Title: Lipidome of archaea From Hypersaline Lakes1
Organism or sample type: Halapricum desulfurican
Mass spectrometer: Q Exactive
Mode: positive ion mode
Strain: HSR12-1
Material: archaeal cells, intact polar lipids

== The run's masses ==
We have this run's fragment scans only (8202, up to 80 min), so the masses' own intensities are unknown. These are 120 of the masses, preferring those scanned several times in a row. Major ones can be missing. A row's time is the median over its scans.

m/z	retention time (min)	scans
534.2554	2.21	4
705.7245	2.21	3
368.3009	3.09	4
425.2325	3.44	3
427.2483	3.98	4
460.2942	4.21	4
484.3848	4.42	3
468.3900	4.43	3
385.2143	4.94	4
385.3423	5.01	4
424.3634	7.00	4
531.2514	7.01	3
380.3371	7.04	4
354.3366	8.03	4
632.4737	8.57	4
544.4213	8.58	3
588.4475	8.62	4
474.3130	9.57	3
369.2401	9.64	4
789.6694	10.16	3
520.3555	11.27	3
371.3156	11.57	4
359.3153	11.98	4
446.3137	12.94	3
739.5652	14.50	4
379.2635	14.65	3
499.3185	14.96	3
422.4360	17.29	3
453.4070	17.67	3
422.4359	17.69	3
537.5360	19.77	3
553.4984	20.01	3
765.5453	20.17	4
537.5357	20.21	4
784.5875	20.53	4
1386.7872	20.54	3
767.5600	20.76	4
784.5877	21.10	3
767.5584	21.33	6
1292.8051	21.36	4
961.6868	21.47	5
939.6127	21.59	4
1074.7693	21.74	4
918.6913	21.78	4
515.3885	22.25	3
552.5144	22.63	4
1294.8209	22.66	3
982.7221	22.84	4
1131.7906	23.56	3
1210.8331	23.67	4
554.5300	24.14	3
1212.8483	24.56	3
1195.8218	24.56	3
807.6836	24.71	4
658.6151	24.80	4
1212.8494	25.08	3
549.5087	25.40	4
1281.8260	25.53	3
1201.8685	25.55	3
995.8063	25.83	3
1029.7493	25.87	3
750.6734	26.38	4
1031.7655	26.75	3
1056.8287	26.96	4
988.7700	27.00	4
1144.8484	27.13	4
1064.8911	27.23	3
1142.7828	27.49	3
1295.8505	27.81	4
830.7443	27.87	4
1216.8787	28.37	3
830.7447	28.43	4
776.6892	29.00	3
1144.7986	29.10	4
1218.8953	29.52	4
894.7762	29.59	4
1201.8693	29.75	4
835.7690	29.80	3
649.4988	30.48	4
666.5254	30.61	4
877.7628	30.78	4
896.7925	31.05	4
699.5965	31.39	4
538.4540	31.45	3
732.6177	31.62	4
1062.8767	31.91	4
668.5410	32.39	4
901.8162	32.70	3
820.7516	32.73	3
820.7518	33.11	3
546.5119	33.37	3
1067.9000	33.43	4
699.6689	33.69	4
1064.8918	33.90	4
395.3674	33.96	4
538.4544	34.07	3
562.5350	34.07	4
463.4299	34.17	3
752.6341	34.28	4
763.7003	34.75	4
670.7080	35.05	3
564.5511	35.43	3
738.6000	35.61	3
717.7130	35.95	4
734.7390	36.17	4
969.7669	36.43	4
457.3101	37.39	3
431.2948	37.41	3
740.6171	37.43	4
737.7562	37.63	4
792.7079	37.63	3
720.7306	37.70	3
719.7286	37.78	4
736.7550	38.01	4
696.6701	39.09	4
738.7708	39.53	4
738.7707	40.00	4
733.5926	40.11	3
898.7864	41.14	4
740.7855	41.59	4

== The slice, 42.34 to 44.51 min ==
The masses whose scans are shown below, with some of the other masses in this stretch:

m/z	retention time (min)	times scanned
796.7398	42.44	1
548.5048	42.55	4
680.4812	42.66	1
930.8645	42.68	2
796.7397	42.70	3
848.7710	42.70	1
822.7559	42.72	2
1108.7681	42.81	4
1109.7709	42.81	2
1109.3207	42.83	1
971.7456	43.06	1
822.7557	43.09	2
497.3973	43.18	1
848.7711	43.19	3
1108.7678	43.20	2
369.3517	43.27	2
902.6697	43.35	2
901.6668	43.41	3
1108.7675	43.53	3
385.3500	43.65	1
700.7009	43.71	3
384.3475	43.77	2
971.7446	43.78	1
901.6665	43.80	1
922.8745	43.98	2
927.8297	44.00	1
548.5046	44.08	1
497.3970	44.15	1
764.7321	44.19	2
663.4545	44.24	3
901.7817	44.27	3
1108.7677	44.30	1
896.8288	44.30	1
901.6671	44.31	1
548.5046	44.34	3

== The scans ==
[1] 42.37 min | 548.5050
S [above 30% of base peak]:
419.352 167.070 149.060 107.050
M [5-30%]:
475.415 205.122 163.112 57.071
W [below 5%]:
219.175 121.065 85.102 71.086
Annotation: Likely Irganox 1076, CCCCCCCCCCCCCCCCCCOC(=O)CCc1cc(C(C)(C)C)c(O)c(C(C)(C)C)c1 or a close isomer (C35H62O3, [M+NH4]+). Likely class: Fatty Acyls.
Peaks:
57.071 C4H9+
71.086 C5H11+
107.050 C7H7O+
149.060 C9H9O2+
163.112 C11H15O+
167.070 C9H11O3+

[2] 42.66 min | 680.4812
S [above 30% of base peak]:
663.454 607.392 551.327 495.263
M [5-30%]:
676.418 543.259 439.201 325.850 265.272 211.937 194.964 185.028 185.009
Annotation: Composition C42H67NO4P+; not identified further. Another ion of the same compound would help confirm this.

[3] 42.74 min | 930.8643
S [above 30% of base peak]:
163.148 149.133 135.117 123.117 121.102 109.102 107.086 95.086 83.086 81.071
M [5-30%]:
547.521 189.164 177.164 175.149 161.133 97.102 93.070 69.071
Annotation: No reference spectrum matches. No confident formula. By mass alone: 123.117 C9H15+, 121.102 C9H13+, 109.102 C8H13+, 107.086 C8H11+, 97.102 C7H13+, 95.086 C7H11+, 93.070 C7H9+, 83.086 C6H11+, 81.071 C6H9+.

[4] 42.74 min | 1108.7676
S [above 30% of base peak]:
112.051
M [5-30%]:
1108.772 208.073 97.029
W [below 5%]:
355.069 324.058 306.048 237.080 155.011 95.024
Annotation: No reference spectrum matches. No confident formula. By mass alone: 112.051 C4H6N3O+, 97.029 C5H5O2+.

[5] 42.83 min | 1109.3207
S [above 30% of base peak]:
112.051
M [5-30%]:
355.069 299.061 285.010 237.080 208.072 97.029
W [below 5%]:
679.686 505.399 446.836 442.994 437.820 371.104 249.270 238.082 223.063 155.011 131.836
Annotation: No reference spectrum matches. No confident formula. By mass alone: 112.051 C4H6N3O+, 97.029 C5H5O2+.

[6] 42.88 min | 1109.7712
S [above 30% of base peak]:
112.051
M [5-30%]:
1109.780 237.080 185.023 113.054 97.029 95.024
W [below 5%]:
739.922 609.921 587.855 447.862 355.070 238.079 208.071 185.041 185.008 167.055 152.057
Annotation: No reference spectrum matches. No confident formula. By mass alone: 112.051 C4H6N3O+, 97.029 C5H5O2+, 95.024 C4H3N2O+.

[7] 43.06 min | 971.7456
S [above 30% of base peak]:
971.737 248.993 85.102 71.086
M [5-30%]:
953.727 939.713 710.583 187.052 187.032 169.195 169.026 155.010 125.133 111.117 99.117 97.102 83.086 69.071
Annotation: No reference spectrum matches. No confident formula. By mass alone: 169.195 C12H25+, 125.133 C9H17+, 111.117 C8H15+, 99.117 C7H15+, 97.102 C7H13+, 85.102 C6H13+, 83.086 C6H11+, 71.086 C5H11+, 69.071 C5H9+.

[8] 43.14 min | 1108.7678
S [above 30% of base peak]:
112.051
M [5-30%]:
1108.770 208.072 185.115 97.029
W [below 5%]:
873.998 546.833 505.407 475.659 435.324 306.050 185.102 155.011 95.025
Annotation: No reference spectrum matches. No confident formula. By mass alone: 112.051 C4H6N3O+, 97.029 C5H5O2+.

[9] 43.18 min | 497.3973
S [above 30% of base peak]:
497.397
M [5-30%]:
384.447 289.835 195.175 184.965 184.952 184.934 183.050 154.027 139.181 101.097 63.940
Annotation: Composition C31H54NaO3+; not identified further. Another ion of the same compound would help confirm this.

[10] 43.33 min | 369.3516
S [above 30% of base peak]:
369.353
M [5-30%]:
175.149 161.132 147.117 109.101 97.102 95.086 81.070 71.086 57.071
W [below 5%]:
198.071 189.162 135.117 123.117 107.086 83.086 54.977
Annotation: Composition C27H45+; not identified further. This scan alone may not settle the call.
Peaks:
57.071 C4H9+
71.086 C5H11+
81.070 C6H9+
83.086 C6H11+
95.086 C7H11+
97.102 C7H13+
107.086 C8H11+
109.101 C8H13+
123.117 C9H15+
135.117 C10H15+
147.117 C11H15+
161.132 C12H17+
175.149 C13H19+
369.353 C27H45+ (precursor)

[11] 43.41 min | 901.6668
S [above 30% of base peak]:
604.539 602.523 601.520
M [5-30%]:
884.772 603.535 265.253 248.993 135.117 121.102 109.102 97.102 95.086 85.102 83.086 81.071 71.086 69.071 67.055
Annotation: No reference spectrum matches. No confident formula. By mass alone: 135.117 C10H15+, 121.102 C9H13+, 109.102 C8H13+, 97.102 C7H13+, 95.086 C7H11+, 85.102 C6H13+, 83.086 C6H11+, 81.071 C6H9+.

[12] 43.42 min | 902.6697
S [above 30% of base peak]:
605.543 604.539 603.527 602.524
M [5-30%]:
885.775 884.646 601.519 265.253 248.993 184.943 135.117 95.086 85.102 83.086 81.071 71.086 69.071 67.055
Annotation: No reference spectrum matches. No confident formula. By mass alone: 135.117 C10H15+, 95.086 C7H11+, 85.102 C6H13+, 83.086 C6H11+, 81.071 C6H9+, 71.086 C5H11+.

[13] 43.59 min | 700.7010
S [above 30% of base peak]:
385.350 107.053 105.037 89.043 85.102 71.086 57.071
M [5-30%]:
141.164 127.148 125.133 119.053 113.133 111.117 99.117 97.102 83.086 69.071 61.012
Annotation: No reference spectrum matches. No confident formula. By mass alone: 141.164 C10H21+, 127.148 C9H19+, 125.133 C9H17+, 113.133 C8H17+, 111.117 C8H15+, 99.117 C7H15+, 97.102 C7H13+, 85.102 C6H13+, 83.086 C6H11+, 71.086 C5H11+.

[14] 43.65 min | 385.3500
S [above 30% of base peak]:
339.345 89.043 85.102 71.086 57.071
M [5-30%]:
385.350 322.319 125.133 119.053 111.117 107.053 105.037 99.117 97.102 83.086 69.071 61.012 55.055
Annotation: Ion formula probably C23H46NO3+. What was isolated is the M+1 isotope of that ion.

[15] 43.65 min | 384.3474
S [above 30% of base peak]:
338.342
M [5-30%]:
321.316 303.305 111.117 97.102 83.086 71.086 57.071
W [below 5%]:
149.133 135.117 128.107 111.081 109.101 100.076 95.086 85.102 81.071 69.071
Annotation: Composition C23H46NO3+; not identified further.

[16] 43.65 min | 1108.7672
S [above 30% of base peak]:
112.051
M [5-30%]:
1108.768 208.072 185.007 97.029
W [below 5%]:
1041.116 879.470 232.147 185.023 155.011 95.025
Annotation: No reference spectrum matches. No confident formula. By mass alone: 112.051 C4H6N3O+, 97.029 C5H5O2+.

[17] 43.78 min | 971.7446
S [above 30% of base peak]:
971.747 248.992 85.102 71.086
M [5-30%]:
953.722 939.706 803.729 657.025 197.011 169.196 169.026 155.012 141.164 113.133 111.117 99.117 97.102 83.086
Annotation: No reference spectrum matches. No confident formula. By mass alone: 169.196 C12H25+, 113.133 C8H17+, 111.117 C8H15+, 99.117 C7H15+, 97.102 C7H13+, 85.102 C6H13+, 83.086 C6H11+, 71.086 C5H11+.

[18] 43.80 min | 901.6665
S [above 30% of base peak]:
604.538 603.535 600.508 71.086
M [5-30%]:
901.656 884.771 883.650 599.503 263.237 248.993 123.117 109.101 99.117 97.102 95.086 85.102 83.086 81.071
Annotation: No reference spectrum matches. No confident formula. By mass alone: 109.101 C8H13+, 99.117 C7H15+, 97.102 C7H13+, 95.086 C7H11+, 85.102 C6H13+, 83.086 C6H11+, 81.071 C6H9+.

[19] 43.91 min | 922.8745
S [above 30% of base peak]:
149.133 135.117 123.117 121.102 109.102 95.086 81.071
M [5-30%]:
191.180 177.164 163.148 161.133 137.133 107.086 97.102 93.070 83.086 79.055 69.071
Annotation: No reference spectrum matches. No confident formula. By mass alone: 161.133 C12H17+, 149.133 C11H17+, 137.133 C10H17+, 135.117 C10H15+, 123.117 C9H15+, 121.102 C9H13+, 109.102 C8H13+, 107.086 C8H11+, 97.102 C7H13+, 95.086 C7H11+, 93.070 C7H9+, 83.086 C6H11+, 81.071 C6H9+, 79.055 C6H7+.

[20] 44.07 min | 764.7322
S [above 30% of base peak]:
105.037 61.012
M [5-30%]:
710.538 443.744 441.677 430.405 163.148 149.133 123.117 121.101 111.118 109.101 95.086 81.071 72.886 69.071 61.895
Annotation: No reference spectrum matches. No confident formula. By mass alone: 149.133 C11H17+, 121.101 C9H13+, 111.118 C8H15+, 109.101 C8H13+, 95.086 C7H11+, 81.071 C6H9+.

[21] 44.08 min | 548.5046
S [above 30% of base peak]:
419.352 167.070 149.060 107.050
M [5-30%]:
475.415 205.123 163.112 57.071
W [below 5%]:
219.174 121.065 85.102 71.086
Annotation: Likely Irganox 1076, CCCCCCCCCCCCCCCCCCOC(=O)CCc1cc(C(C)(C)C)c(O)c(C(C)(C)C)c1 or a close isomer (C35H62O3, [M+NH4]+). Likely class: Fatty Acyls.
Peaks:
57.071 C4H9+
71.086 C5H11+
107.050 C7H7O+
149.060 C9H9O2+
163.112 C11H15O+
167.070 C9H11O3+
205.123 C13H17O2+

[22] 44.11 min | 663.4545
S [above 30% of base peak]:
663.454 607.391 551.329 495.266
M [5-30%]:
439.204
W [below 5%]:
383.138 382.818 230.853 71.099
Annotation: Likely Tris(2,4-di-tert-butylphenyl)phosphate, CC(C)(C)c1ccc(OP(=O)(Oc2ccc(C(C)(C)C)cc2C(C)(C)C)Oc2ccc(C(C)(C)C)cc2C(C)(C)C)c(C(C)(C)C)c1 (C42H63O4P, [M+H]+).

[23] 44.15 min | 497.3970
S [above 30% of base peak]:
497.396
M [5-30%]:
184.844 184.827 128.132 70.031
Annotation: Composition C31H54NaO3+; not identified further. Another ion of the same compound would help confirm this.

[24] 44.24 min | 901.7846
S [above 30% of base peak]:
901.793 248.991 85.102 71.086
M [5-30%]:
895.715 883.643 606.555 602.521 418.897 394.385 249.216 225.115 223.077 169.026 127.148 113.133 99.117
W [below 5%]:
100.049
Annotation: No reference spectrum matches. No confident formula. By mass alone: 127.148 C9H19+, 113.133 C8H17+, 99.117 C7H15+, 85.102 C6H13+, 71.086 C5H11+.

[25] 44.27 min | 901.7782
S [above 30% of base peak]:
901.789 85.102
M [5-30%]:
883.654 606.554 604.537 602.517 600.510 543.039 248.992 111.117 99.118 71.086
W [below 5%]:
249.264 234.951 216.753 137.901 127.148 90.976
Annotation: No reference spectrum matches. No confident formula. By mass alone: 111.117 C8H15+, 99.118 C7H15+, 85.102 C6H13+, 71.086 C5H11+.

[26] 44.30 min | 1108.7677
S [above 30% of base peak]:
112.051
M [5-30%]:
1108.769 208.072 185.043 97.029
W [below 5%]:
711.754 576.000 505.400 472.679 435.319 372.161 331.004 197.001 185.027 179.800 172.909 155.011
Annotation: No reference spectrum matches. No confident formula. By mass alone: 112.051 C4H6N3O+, 97.029 C5H5O2+.

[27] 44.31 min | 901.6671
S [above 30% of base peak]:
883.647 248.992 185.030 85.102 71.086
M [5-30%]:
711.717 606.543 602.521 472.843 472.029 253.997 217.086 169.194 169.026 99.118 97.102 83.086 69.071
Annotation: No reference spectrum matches. No confident formula. By mass alone: 169.026 C6H5N2O4+, 99.118 C7H15+, 97.102 C7H13+, 85.102 C6H13+, 83.086 C6H11+.

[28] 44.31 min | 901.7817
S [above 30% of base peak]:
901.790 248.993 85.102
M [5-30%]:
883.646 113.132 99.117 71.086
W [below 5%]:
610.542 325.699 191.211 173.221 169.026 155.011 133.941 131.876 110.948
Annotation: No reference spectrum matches. No confident formula. By mass alone: 99.117 C7H15+, 85.102 C6H13+.

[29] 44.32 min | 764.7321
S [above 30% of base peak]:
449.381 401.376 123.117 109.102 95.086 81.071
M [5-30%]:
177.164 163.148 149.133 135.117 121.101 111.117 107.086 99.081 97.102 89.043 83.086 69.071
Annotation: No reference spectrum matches. No confident formula. By mass alone: 123.117 C9H15+, 121.101 C9H13+, 111.117 C8H15+, 109.102 C8H13+, 107.086 C8H11+, 99.081 C6H11O+, 97.102 C7H13+, 95.086 C7H11+, 83.086 C6H11+, 81.071 C6H9+, 69.071 C5H9+.

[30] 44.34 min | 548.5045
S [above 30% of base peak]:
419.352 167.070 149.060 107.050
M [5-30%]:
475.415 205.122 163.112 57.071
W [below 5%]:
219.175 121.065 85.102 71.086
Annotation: Likely Irganox 1076, CCCCCCCCCCCCCCCCCCOC(=O)CCc1cc(C(C)(C)C)c(O)c(C(C)(C)C)c1 or a close isomer (C35H62O3, [M+NH4]+). Likely class: Fatty Acyls.
Peaks:
57.071 C4H9+
107.050 C7H7O+
149.060 C9H9O2+
163.112 C11H15O+
167.070 C9H11O3+
205.122 C13H17O2+

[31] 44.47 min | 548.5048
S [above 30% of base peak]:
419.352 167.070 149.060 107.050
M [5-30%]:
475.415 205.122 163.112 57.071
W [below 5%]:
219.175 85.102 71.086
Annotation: Likely Irganox 1076, CCCCCCCCCCCCCCCCCCOC(=O)CCc1cc(C(C)(C)C)c(O)c(C(C)(C)C)c1 or a close isomer (C35H62O3, [M+NH4]+).
Peaks:
57.071 C4H9+
71.086 C5H11+
107.050 C7H7O+
149.060 C9H9O2+
163.112 C11H15O+
167.070 C9H11O3+
205.122 C13H17O2+

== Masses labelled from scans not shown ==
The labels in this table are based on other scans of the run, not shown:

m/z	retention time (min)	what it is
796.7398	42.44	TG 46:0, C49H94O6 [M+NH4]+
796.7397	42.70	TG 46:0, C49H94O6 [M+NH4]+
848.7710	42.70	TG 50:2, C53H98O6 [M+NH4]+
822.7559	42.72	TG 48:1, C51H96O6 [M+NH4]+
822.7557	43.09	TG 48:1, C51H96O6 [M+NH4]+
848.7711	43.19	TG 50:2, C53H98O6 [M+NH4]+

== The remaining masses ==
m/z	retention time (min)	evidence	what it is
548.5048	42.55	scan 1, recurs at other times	likely Irganox 1076 or an isomer, C35H62O3 [M+NH4]+, usually a lab contaminant (perhaps background, or a peak's tail)
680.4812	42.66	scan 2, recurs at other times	probably C42H67NO4P+ (perhaps background, or a peak's tail)
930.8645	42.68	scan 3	unlabelled
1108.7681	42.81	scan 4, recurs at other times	unlabelled (perhaps background, or a peak's tail)
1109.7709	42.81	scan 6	unlabelled
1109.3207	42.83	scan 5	unlabelled
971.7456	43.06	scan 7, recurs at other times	unlabelled (perhaps background, or a peak's tail)
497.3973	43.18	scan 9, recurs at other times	probably C31H54NaO3+ (perhaps background, or a peak's tail)
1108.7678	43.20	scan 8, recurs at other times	unlabelled (perhaps background, or a peak's tail)
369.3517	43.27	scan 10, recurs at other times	probably C27H45+ (perhaps background, or a peak's tail)
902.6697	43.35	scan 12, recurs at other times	unlabelled (perhaps background, or a peak's tail)
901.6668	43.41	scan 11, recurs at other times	unlabelled (perhaps background, or a peak's tail)
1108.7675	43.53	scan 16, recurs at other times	unlabelled (perhaps background, or a peak's tail)
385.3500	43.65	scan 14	perhaps an isotope peak of C23H46NO3+
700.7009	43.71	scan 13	unlabelled
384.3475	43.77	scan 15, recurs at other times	probably C23H46NO3+ (perhaps background, or a peak's tail)
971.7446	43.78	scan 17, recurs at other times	unlabelled (perhaps background, or a peak's tail)
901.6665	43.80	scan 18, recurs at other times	unlabelled (perhaps background, or a peak's tail)
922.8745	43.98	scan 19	unlabelled
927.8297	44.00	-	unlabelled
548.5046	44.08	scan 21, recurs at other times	likely Irganox 1076 or an isomer, C35H62O3 [M+NH4]+, usually a lab contaminant (perhaps background, or a peak's tail)
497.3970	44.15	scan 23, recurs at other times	probably C31H54NaO3+ (perhaps background, or a peak's tail)
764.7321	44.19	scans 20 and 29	unlabelled
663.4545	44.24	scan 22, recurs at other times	likely Tris(2,4-di-tert-butylphenyl)phosphate, C42H63O4P [M+H]+, usually a lab contaminant (perhaps background, or a peak's tail)
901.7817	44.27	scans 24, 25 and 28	unlabelled
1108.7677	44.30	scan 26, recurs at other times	unlabelled (perhaps background, or a peak's tail)
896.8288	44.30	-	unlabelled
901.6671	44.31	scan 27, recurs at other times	unlabelled (perhaps background, or a peak's tail)
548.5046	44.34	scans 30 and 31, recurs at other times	likely Irganox 1076 or an isomer, C35H62O3 [M+NH4]+, usually a lab contaminant (perhaps background, or a peak's tail)